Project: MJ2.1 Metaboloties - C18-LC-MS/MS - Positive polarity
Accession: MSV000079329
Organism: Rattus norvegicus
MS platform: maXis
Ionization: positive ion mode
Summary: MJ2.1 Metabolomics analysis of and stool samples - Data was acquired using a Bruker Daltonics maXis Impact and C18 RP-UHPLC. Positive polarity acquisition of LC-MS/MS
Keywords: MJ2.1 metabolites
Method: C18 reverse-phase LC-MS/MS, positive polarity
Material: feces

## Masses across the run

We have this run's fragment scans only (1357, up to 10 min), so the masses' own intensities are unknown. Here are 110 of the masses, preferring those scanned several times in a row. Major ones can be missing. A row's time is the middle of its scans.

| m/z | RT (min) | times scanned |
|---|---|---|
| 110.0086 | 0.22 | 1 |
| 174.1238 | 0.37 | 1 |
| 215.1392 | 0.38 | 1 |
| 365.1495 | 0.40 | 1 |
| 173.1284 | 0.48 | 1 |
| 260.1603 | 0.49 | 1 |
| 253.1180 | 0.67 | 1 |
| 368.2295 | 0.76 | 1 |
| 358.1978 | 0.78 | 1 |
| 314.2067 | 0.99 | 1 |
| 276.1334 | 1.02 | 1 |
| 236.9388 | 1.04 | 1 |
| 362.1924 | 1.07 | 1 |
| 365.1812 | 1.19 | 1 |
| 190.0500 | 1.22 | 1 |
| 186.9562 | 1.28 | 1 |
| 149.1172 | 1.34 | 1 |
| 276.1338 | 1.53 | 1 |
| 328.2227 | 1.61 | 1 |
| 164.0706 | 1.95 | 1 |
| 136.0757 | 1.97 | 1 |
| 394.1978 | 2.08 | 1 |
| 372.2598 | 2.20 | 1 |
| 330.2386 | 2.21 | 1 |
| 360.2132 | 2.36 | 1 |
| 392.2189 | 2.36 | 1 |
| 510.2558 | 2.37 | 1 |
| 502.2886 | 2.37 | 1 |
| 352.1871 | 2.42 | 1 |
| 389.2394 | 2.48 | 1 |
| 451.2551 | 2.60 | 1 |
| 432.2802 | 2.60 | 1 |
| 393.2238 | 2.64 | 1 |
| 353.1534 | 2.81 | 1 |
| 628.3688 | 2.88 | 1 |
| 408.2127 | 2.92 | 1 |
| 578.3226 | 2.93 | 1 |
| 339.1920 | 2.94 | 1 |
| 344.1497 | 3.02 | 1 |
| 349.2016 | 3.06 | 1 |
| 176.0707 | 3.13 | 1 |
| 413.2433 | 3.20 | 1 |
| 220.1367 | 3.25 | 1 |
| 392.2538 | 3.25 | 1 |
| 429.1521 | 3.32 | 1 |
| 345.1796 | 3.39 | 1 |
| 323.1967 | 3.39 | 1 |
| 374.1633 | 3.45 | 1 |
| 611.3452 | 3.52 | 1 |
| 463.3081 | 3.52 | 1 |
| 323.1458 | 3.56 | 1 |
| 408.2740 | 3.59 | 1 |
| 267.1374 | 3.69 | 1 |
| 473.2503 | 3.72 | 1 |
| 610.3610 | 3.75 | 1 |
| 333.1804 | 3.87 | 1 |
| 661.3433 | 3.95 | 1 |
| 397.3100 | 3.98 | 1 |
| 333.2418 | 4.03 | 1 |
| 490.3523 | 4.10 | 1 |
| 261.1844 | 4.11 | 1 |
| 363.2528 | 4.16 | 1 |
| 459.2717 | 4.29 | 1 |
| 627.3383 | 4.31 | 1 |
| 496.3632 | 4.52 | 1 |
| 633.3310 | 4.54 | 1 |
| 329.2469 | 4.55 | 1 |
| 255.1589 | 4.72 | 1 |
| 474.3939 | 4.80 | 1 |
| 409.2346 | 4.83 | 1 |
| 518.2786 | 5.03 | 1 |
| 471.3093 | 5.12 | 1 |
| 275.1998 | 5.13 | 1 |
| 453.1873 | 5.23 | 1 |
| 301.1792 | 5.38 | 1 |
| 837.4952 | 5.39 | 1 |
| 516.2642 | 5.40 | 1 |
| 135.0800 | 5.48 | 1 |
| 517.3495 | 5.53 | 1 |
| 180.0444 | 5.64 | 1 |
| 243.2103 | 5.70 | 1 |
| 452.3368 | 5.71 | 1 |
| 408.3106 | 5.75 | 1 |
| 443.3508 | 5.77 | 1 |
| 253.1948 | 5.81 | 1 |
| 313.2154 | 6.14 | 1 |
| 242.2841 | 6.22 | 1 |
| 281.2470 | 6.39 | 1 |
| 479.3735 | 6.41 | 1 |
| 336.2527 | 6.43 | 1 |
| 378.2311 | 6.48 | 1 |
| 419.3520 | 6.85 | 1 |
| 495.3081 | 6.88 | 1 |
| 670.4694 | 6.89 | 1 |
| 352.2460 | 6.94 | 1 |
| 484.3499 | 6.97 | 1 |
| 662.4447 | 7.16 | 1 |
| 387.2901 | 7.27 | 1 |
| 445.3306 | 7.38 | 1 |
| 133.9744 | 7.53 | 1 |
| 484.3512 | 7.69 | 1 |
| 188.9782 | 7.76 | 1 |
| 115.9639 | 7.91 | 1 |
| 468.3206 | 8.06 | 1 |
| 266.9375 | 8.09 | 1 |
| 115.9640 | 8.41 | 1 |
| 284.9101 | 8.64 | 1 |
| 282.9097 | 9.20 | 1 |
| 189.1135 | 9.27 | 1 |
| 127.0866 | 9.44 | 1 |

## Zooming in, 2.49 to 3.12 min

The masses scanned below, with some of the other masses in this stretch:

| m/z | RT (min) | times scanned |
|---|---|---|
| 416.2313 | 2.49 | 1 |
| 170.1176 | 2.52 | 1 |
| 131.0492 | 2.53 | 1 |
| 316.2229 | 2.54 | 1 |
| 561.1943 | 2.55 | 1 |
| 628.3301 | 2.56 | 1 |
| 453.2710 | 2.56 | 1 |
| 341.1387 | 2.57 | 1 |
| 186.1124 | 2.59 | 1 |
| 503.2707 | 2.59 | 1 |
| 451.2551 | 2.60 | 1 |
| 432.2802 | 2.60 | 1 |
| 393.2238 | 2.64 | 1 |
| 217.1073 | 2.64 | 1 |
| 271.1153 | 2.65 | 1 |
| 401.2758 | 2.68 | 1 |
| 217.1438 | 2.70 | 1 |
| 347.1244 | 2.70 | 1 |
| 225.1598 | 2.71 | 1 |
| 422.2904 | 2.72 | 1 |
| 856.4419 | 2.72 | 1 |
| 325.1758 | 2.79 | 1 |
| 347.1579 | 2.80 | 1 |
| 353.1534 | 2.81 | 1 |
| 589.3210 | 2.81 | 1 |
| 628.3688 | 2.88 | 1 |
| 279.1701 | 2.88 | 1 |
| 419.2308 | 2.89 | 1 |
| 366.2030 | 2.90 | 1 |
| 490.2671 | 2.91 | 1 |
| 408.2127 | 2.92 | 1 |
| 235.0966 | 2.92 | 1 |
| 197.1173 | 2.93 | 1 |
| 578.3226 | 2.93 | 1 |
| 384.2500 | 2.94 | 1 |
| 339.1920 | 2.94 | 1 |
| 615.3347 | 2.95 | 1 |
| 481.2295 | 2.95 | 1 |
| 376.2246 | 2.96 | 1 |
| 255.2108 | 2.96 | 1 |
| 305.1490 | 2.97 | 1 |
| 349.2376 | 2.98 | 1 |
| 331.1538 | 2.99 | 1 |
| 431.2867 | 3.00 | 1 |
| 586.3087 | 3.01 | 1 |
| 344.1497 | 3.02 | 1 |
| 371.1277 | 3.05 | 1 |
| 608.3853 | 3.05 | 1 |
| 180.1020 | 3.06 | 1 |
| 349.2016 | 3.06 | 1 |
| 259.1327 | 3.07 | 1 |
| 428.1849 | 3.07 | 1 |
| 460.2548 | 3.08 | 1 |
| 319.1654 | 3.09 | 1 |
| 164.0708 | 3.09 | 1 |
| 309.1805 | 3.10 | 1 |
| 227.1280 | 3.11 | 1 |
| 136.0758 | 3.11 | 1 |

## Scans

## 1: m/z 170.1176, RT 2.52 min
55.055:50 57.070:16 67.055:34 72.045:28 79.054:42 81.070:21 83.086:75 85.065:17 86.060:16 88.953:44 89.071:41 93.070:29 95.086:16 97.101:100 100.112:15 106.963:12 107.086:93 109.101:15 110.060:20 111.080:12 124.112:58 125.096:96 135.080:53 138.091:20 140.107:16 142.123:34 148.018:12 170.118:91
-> Ion formula C9H16NO2+; adduct and structure open. Confidence 1.00.
Assigned peaks: m/z 55.055 C4H7+; m/z 57.070 C4H9+; m/z 67.055 C5H7+; m/z 72.045 C3H6NO+ loss of C6H10O; m/z 79.054 C6H7+ loss of C3H9NO2; m/z 81.070 C6H9+ loss of C3H7NO2; m/z 83.086 C6H11+ loss of C3H5NO2; m/z 85.065 C5H9O+ loss of C4H7NO; m/z 86.060 C4H8NO+ loss of C5H8O; m/z 93.070 C7H9+ loss of C2H7NO2; m/z 95.086 C7H11+ loss of C2H5NO2; m/z 97.101 C7H13+ loss of C2H3NO2; m/z 100.112 C6H14N+ loss of C3H2O2; m/z 107.086 C8H11+ loss of CH5NO2; m/z 109.101 C8H13+ loss of CH3NO2; m/z 110.060 C6H8NO+ loss of C3H8O; m/z 111.080 C7H11O+ loss of C2H5NO; m/z 124.112 C8H14N+ loss of CH2O2; m/z 125.096 C8H13O+ loss of CH3NO; m/z 135.080 C9H11O+ loss of H2O + NH3; m/z 138.091 C8H12NO+ loss of CH4O; m/z 140.107 C8H14NO+ loss of CH2O; m/z 142.123 C8H16NO+ loss of CO; m/z 170.118 C9H16NO2+ (precursor)

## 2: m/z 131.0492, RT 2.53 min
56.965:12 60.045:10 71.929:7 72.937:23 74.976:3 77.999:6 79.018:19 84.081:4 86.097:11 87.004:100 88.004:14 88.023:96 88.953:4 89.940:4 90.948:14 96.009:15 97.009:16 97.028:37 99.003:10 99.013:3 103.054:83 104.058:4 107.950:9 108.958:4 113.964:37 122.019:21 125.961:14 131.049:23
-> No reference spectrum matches. No confident formula. Neutral losses: CO to 103.054. By mass alone: 103.054 C8H7+, 79.018 C5H3O+.

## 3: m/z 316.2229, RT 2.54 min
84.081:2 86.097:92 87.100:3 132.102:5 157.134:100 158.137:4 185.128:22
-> C15H30N3O4+; most likely C15H29N3O4 as [M+H]+. No structure assigned. Confidence 1.00.
Chance of each structure for C15H29N3O4 [M+H]+: 0.08 Ala-Ile-Ile, CCC(C)C(NC(=O)C(NC(=O)C(C)N)C(C)CC)C(=O)O; 0.06 Ala-Ile-Leu, CCC(C)C(NC(=O)C(C)N)C(=O)NC(CC(C)C)C(=O)O; 0.05 Ala-Leu-Ile, CCC(C)C(NC(=O)C(CC(C)C)NC(=O)C(C)N)C(=O)O; 0.03 Ala-Leu-Leu, CC(C)CC(NC(=O)C(CC(C)C)NC(=O)C(C)N)C(=O)O; 0.78 other
Assigned peaks: m/z 86.097 C5H12N+; m/z 132.102 C6H14NO2+; m/z 157.134 C8H17N2O+; m/z 185.128 C9H17N2O2+

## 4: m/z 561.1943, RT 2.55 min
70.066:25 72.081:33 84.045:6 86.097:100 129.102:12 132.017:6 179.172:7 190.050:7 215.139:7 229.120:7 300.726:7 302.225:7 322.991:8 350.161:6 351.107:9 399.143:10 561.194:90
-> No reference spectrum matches. No confident formula. Neutral losses: C6H10O5 to 399.143. By mass alone: 86.097 C5H12N+, 84.045 C4H6NO+, 72.081 C4H10N+, 70.066 C4H8N+.

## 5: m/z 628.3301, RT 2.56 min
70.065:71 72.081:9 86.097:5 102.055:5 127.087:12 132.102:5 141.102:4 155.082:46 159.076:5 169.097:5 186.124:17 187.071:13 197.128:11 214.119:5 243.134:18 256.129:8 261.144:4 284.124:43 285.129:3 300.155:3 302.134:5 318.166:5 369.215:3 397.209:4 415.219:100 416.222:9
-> C27H46N7O10+; most likely C27H45N7O10 as [M+H]+. No structure assigned. Confidence 0.93. Class: Carboxylic acids and derivatives.
Assigned peaks: m/z 70.065 C4H8N+; m/z 72.081 C4H10N+; m/z 86.097 C5H12N+; m/z 102.055 C4H8NO2+; m/z 127.087 C6H11N2O+; m/z 132.102 C6H14NO2+; m/z 141.102 C7H13N2O+; m/z 155.082 C7H11N2O2+; m/z 159.076 C6H11N2O3+; m/z 169.097 C8H13N2O2+; m/z 186.124 C8H16N3O2+; m/z 187.071 C7H11N2O4+; m/z 197.128 C10H17N2O2+; m/z 214.119 C9H16N3O3+; m/z 243.134 C11H19N2O4+; m/z 256.129 C11H18N3O4+; m/z 284.124 C12H18N3O5+; m/z 302.134 C12H20N3O6+; m/z 318.166 C13H24N3O6+; m/z 415.219 C18H31N4O7+

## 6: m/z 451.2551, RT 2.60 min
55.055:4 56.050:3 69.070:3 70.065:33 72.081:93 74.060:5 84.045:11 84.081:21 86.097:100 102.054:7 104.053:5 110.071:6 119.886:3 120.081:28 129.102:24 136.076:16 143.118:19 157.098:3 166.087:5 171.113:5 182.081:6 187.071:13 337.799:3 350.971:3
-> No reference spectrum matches. Formula candidates: C22H35N4O6+, score 0.19. By mass alone: 143.118 C7H15N2O+, 136.076 C8H10NO+, 129.102 C6H13N2O+, 120.081 C8H10N+, 110.071 C5H8N3+, 102.054 C4H8NO2+, 86.097 C5H12N+, 84.081 C5H10N+, 84.045 C4H6NO+, 74.060 C3H8NO+, 72.081 C4H10N+, 70.065 C4H8N+.

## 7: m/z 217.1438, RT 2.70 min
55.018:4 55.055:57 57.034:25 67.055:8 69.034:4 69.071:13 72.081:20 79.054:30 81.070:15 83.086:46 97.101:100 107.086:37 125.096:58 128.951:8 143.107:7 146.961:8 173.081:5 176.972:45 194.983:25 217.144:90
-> A weak lead: MG 8:0;O, C11H22O5, [M+H-H2O]+. Confidence 0.76.
Assigned peaks: m/z 55.055 C4H7+; m/z 57.034 C3H5O+; m/z 67.055 C5H7+; m/z 69.071 C5H9+; m/z 79.054 C6H7+; m/z 81.070 C6H9+; m/z 83.086 C6H11+; m/z 97.101 C7H13+; m/z 107.086 C8H11+; m/z 125.096 C8H13O+ loss of C3H8O3; m/z 143.107 C8H15O2+ loss of C3H6O2; m/z 173.081 C8H13O4+ loss of C3H8; m/z 217.144 C11H21O4+ (precursor)

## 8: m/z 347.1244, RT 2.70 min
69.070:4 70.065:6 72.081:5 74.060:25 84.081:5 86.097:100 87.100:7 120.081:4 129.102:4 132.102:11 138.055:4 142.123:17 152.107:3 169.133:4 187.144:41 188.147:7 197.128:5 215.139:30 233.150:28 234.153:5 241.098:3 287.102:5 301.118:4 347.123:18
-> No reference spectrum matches. No confident formula. By mass alone: 142.123 C8H16NO+, 132.102 C6H14NO2+, 86.097 C5H12N+, 74.060 C3H8NO+, 72.081 C4H10N+, 70.065 C4H8N+.

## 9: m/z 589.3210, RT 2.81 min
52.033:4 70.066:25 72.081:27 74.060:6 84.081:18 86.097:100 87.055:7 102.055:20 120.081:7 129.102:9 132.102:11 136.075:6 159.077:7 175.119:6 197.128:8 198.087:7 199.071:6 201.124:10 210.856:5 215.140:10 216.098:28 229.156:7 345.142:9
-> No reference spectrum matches. No confident formula. By mass alone: 132.102 C6H14NO2+, 120.081 C8H10N+, 102.055 C4H8NO2+, 87.055 C3H7N2O+, 86.097 C5H12N+, 84.081 C5H10N+, 74.060 C3H8NO+, 72.081 C4H10N+, 70.066 C4H8N+.

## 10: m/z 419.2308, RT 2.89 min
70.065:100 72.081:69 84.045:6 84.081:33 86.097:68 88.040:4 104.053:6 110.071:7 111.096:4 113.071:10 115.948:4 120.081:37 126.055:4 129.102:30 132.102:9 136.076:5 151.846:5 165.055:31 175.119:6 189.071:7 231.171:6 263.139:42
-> Ion formula probably C21H31N4O5+. Confidence 0.52.
Assigned peaks: m/z 70.065 C4H8N+; m/z 72.081 C4H10N+; m/z 84.045 C4H6NO+; m/z 84.081 C5H10N+; m/z 86.097 C5H12N+; m/z 88.040 C3H6NO2+; m/z 110.071 C5H8N3+; m/z 113.071 C5H9N2O+; m/z 120.081 C8H10N+; m/z 126.055 C6H8NO2+; m/z 129.102 C6H13N2O+; m/z 132.102 C6H14NO2+; m/z 136.076 C8H10NO+; m/z 165.055 C9H9O3+; m/z 175.119 C6H15N4O2+; m/z 189.071 C15H9+; m/z 231.171 C11H23N2O3+; m/z 263.139 C14H19N2O3+

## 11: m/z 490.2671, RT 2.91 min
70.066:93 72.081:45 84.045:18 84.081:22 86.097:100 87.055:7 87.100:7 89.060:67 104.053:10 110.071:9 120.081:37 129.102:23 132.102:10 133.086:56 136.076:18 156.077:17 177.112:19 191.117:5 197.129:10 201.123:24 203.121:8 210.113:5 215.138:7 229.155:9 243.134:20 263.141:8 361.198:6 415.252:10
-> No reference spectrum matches. No confident formula. By mass alone: 136.076 C8H10NO+, 132.102 C6H14NO2+, 129.102 C6H13N2O+, 120.081 C8H10N+, 110.071 C5H8N3+, 89.060 C4H9O2+, 87.055 C3H7N2O+, 86.097 C5H12N+, 84.081 C5H10N+, 84.045 C4H6NO+, 72.081 C4H10N+, 70.066 C4H8N+.

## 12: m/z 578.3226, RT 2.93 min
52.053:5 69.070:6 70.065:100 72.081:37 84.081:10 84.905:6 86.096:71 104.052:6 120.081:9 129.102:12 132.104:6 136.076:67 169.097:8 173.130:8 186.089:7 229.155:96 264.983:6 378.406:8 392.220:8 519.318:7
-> C28H44N5O8+; most likely C28H43N5O8 as [M+H]+. No structure assigned. Confidence 0.81. Class: Polypeptides.
Assigned peaks: m/z 69.070 C5H9+; m/z 70.065 C4H8N+; m/z 72.081 C4H10N+; m/z 84.081 C5H10N+; m/z 86.096 C5H12N+; m/z 120.081 C8H10N+; m/z 129.102 C6H13N2O+; m/z 136.076 C8H10NO+; m/z 169.097 C8H13N2O2+; m/z 173.130 C8H17N2O2+; m/z 229.155 C11H21N2O3+; m/z 519.318 C27H43N4O6+ loss of CHNO2

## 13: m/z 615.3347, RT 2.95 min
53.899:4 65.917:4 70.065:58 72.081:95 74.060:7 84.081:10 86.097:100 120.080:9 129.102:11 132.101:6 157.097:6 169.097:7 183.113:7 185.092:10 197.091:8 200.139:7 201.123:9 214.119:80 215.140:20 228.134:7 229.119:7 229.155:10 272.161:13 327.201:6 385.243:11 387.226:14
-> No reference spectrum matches. Formula candidates: C27H47N6O10+, score 0.11. By mass alone: 157.097 C7H13N2O2+, 120.080 C8H10N+, 86.097 C5H12N+, 84.081 C5H10N+, 74.060 C3H8NO+, 72.081 C4H10N+, 70.065 C4H8N+.

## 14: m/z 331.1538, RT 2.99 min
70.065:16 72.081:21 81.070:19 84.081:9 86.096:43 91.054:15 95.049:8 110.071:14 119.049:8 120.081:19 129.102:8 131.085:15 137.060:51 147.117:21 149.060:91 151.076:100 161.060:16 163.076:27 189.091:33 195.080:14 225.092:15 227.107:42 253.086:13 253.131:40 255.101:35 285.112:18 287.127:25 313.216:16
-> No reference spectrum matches. No confident formula. Neutral losses: C2H6O to 285.112. By mass alone: 147.117 C11H15+, 131.085 C10H11+, 120.081 C8H10N+, 91.054 C7H7+, 86.096 C5H12N+, 84.081 C5H10N+, 81.070 C6H9+, 72.081 C4H10N+, 70.065 C4H8N+.

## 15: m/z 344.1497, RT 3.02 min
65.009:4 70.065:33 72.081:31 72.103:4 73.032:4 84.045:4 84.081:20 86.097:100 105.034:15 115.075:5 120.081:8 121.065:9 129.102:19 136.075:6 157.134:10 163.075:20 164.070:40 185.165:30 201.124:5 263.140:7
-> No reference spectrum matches. No confident formula. By mass alone: 157.134 C8H17N2O+, 121.065 C8H9O+, 120.081 C8H10N+, 86.097 C5H12N+, 84.081 C5H10N+, 72.081 C4H10N+, 70.065 C4H8N+.

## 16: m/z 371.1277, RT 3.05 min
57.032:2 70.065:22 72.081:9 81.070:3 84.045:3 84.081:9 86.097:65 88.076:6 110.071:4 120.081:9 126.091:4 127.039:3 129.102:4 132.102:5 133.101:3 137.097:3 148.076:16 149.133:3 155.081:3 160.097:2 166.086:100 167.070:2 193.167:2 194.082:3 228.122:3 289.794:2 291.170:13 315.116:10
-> Ion formula probably C16H23N2O6S+. Another ion of the same compound would help confirm this. Confidence 0.83.
Assigned peaks: m/z 70.065 C4H8N+; m/z 72.081 C4H10N+; m/z 84.081 C5H10N+; m/z 86.097 C5H12N+; m/z 88.076 C4H10NO+; m/z 120.081 C8H10N+; m/z 129.102 C6H13N2O+; m/z 132.102 C6H14NO2+; m/z 148.076 C9H10NO+; m/z 166.086 C9H12NO2+; m/z 291.170 C16H23N2O3+ loss of SO3

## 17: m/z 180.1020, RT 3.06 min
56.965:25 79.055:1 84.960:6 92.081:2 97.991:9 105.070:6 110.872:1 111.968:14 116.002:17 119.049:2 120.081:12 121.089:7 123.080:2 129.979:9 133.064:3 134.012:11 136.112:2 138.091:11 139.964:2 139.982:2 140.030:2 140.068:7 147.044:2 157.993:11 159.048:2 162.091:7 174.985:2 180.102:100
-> Ion formula C10H14NO2+; adduct and structure open. May be an in-source fragment.

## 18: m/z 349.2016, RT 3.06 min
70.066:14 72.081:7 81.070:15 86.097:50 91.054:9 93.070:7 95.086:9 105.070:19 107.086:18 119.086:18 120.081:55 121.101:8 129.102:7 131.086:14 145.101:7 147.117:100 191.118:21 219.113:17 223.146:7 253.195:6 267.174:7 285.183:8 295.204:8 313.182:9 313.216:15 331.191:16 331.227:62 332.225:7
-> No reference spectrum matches. No confident formula. Neutral losses: H2O to 331.191. By mass alone: 147.117 C11H15+, 145.101 C11H13+, 131.086 C10H11+, 121.101 C9H13+, 120.081 C8H10N+, 119.086 C9H11+, 107.086 C8H11+, 105.070 C8H9+, 95.086 C7H11+, 93.070 C7H9+, 91.054 C7H7+, 86.097 C5H12N+, 81.070 C6H9+, 72.081 C4H10N+, 70.066 C4H8N+.

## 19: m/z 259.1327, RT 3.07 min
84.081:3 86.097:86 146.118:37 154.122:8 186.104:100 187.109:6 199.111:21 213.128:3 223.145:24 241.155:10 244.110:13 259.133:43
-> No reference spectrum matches. No confident formula. Neutral losses: C2H4O2 to 199.111. By mass alone: 86.097 C5H12N+.

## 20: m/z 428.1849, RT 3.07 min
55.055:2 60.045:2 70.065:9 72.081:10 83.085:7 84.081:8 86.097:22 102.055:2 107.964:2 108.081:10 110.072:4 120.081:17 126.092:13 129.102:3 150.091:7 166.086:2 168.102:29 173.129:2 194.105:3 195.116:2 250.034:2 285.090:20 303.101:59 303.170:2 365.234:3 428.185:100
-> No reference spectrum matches. Formula candidates: C19H30N3O6S+, score 0.26. By mass alone: 150.091 C9H12NO+, 126.092 C7H12NO+, 120.081 C8H10N+, 108.081 C7H10N+, 86.097 C5H12N+, 84.081 C5H10N+, 83.085 C6H11+, 72.081 C4H10N+, 70.065 C4H8N+.

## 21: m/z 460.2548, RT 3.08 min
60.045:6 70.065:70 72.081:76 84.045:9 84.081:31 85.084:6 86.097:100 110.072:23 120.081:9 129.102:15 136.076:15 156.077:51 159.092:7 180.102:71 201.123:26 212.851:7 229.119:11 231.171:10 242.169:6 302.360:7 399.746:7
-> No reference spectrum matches. Formula candidates: C23H34N5O5+, score 0.10. By mass alone: 159.092 C10H11N2+, 136.076 C8H10NO+, 120.081 C8H10N+, 86.097 C5H12N+, 84.081 C5H10N+, 84.045 C4H6NO+, 72.081 C4H10N+, 70.065 C4H8N+, 60.045 C2H6NO+.

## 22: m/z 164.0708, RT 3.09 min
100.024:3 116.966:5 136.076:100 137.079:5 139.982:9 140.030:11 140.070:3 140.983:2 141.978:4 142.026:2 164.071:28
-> Ion formula probably C9H10NO2+. This spectrum alone may not be enough to confirm it. Confidence 0.81.
Assigned peaks: m/z 136.076 C8H10NO+ loss of CO; m/z 164.071 C9H10NO2+ (precursor)

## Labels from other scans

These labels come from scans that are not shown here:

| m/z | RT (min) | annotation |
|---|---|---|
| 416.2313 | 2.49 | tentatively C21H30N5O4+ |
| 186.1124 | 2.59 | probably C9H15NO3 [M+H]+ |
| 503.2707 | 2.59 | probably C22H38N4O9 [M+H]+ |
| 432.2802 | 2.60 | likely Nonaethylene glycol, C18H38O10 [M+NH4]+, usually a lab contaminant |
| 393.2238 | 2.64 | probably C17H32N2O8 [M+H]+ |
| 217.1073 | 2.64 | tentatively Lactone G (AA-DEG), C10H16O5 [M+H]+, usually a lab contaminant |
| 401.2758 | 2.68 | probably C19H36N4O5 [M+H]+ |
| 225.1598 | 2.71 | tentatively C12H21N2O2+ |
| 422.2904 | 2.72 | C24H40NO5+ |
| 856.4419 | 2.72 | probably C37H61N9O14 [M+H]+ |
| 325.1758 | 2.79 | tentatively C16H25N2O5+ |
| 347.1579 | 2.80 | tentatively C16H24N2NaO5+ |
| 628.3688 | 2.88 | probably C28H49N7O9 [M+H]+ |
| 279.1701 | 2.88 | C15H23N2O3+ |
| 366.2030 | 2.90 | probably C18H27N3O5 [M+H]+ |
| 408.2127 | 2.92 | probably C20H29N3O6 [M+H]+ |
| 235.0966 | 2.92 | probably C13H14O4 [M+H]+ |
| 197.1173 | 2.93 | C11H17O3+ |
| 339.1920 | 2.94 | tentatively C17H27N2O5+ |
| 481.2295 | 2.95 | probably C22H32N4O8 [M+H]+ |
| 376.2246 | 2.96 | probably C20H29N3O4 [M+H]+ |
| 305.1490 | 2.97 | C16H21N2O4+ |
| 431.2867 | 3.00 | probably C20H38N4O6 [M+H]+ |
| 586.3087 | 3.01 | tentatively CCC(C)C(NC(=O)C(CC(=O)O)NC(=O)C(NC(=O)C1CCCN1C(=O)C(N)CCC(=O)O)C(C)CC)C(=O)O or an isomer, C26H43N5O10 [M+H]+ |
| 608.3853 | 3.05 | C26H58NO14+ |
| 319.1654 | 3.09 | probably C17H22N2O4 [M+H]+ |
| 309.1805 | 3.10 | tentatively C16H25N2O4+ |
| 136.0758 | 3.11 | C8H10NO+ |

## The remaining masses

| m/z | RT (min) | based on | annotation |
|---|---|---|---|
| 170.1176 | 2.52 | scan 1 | C9H16NO2+ |
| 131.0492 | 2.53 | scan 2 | not assigned |
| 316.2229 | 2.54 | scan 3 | probably C15H29N3O4 [M+H]+ |
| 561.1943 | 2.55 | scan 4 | not assigned |
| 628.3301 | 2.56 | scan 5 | probably C27H45N7O10 [M+H]+ |
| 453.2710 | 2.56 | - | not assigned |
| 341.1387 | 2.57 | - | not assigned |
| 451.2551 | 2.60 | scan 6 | not assigned |
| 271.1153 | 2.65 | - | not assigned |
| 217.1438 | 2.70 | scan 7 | tentatively MG 8:0;O, C11H22O5 [M+H-H2O]+ |
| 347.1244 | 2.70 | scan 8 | not assigned |
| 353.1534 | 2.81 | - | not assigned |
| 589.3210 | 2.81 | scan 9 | not assigned |
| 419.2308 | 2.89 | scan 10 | tentatively C21H31N4O5+ |
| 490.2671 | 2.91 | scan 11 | not assigned |
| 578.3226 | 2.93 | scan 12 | probably C28H43N5O8 [M+H]+ |
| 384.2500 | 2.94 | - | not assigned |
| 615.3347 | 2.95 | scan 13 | not assigned |
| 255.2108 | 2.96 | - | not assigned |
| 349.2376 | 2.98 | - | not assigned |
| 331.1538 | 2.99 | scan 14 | not assigned |
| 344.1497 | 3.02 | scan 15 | not assigned |
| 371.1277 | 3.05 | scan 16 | tentatively C16H23N2O6S+ |
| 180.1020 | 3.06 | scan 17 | probably C10H14NO2+ |
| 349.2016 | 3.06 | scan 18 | not assigned |
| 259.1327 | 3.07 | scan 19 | not assigned |
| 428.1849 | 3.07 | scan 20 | not assigned |
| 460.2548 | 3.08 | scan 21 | not assigned |
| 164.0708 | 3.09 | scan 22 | tentatively C9H10NO2+ |
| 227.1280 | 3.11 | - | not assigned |